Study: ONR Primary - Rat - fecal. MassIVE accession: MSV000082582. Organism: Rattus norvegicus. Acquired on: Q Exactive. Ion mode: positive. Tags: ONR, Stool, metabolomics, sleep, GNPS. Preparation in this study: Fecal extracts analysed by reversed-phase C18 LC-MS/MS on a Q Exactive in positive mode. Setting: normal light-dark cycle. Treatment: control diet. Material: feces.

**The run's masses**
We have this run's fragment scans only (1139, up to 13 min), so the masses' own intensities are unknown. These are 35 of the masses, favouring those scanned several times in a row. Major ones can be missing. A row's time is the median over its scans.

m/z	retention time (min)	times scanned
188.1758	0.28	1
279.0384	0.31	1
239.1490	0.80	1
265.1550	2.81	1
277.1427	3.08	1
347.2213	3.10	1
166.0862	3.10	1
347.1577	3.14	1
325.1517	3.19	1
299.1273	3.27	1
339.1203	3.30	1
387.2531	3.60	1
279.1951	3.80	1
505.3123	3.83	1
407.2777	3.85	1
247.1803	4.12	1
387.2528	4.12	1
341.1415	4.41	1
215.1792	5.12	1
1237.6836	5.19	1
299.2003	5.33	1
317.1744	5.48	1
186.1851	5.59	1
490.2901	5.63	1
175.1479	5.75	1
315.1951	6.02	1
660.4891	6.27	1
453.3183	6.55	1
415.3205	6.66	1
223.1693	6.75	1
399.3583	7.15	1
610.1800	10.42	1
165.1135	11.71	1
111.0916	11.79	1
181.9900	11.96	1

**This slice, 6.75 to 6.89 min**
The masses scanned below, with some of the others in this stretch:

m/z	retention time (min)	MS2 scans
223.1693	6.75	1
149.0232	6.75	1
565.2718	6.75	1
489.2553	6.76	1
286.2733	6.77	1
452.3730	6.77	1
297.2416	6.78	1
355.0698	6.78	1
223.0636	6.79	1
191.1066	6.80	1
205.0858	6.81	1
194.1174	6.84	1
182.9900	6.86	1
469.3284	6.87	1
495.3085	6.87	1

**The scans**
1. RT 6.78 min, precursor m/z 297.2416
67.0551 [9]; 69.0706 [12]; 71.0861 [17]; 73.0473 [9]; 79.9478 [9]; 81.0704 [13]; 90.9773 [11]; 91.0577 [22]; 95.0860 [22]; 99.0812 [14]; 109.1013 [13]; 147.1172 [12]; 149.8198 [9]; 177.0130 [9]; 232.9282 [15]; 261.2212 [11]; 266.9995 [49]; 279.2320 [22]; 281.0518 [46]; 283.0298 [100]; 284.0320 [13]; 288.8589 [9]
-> Ion formula C18H33O3+; adduct and structure open. A better scan would help confirm this. Much of the strong signal is not assigned to this ion.

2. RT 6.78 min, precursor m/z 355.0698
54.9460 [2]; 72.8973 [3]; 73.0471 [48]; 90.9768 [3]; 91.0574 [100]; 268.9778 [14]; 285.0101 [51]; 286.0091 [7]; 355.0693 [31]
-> Likely siloxane background ion. Estimated probability 0.95.

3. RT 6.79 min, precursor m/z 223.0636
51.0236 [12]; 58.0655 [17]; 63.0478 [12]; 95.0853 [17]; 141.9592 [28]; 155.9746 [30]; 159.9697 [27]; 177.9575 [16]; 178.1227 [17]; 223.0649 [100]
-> Likely inorganic or metal-containing ion. A better scan would help confirm this. Estimated probability 0.78.

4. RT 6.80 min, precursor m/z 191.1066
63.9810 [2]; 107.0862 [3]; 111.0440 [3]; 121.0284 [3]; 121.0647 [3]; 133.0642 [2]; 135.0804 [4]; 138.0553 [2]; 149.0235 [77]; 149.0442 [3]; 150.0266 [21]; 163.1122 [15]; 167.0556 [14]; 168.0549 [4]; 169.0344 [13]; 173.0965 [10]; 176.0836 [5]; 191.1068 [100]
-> Ion formula probably C12H15O2+. A better scan would help confirm this.

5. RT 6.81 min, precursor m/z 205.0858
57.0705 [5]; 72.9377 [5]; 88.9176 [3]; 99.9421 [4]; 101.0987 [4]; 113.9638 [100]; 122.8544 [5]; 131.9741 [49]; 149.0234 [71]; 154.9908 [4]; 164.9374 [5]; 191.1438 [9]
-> Ion formula C12H13O3+; adduct and structure open. Much of the strong signal is not assigned to this ion.

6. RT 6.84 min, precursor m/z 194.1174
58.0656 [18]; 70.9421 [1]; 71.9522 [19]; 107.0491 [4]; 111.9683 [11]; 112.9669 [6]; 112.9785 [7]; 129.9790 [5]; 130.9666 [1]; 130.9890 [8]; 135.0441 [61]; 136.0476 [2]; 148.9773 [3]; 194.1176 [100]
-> Ion C11H16NO2+, likely [M]+ of C11H16NO2; structure open. Estimated probability 0.81.
Assigned peaks: 194.1176 precursor; 135.0441 C8H7O2+ loss of C3H9N; 107.0491 C7H7O+ loss of C4H9NO; 58.0656 C3H8N+ loss of C8H8O2
Ranked candidates for C11H16NO2 [M]+: (4-carboxyphenyl)methyl-trimethylazanium, C[N+](C)(C)Cc1ccc(C(=O)O)cc1: 0.48; (3-carboxyphenyl)methyl-trimethylazanium, C[N+](C)(C)Cc1cccc(C(=O)O)c1: 0.03; none of these: 0.49

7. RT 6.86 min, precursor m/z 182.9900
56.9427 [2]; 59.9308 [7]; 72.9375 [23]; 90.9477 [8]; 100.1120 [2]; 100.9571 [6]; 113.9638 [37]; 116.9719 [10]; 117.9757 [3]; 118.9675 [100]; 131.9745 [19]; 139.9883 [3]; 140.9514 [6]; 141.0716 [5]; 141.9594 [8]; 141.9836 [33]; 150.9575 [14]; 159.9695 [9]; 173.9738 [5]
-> Likely inorganic or metal-containing ion. Estimated probability 0.80.

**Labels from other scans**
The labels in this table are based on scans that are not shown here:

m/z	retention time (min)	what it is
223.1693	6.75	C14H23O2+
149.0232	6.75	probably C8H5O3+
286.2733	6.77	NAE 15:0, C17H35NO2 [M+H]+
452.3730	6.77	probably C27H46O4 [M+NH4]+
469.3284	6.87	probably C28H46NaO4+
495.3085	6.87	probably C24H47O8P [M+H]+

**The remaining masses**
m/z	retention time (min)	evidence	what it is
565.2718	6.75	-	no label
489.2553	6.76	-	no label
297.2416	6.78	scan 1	probably C18H33O3+ (the spectrum may be mixed)
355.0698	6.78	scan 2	probably a siloxane background ion
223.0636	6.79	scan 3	probably an inorganic or metal-containing ion
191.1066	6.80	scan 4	tentatively C12H15O2+
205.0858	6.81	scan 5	probably C12H13O3+ (the spectrum may be mixed)
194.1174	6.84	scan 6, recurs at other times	probably C11H16NO2 [M]+ (perhaps background, or a peak's tail)
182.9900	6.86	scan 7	probably an inorganic or metal-containing ion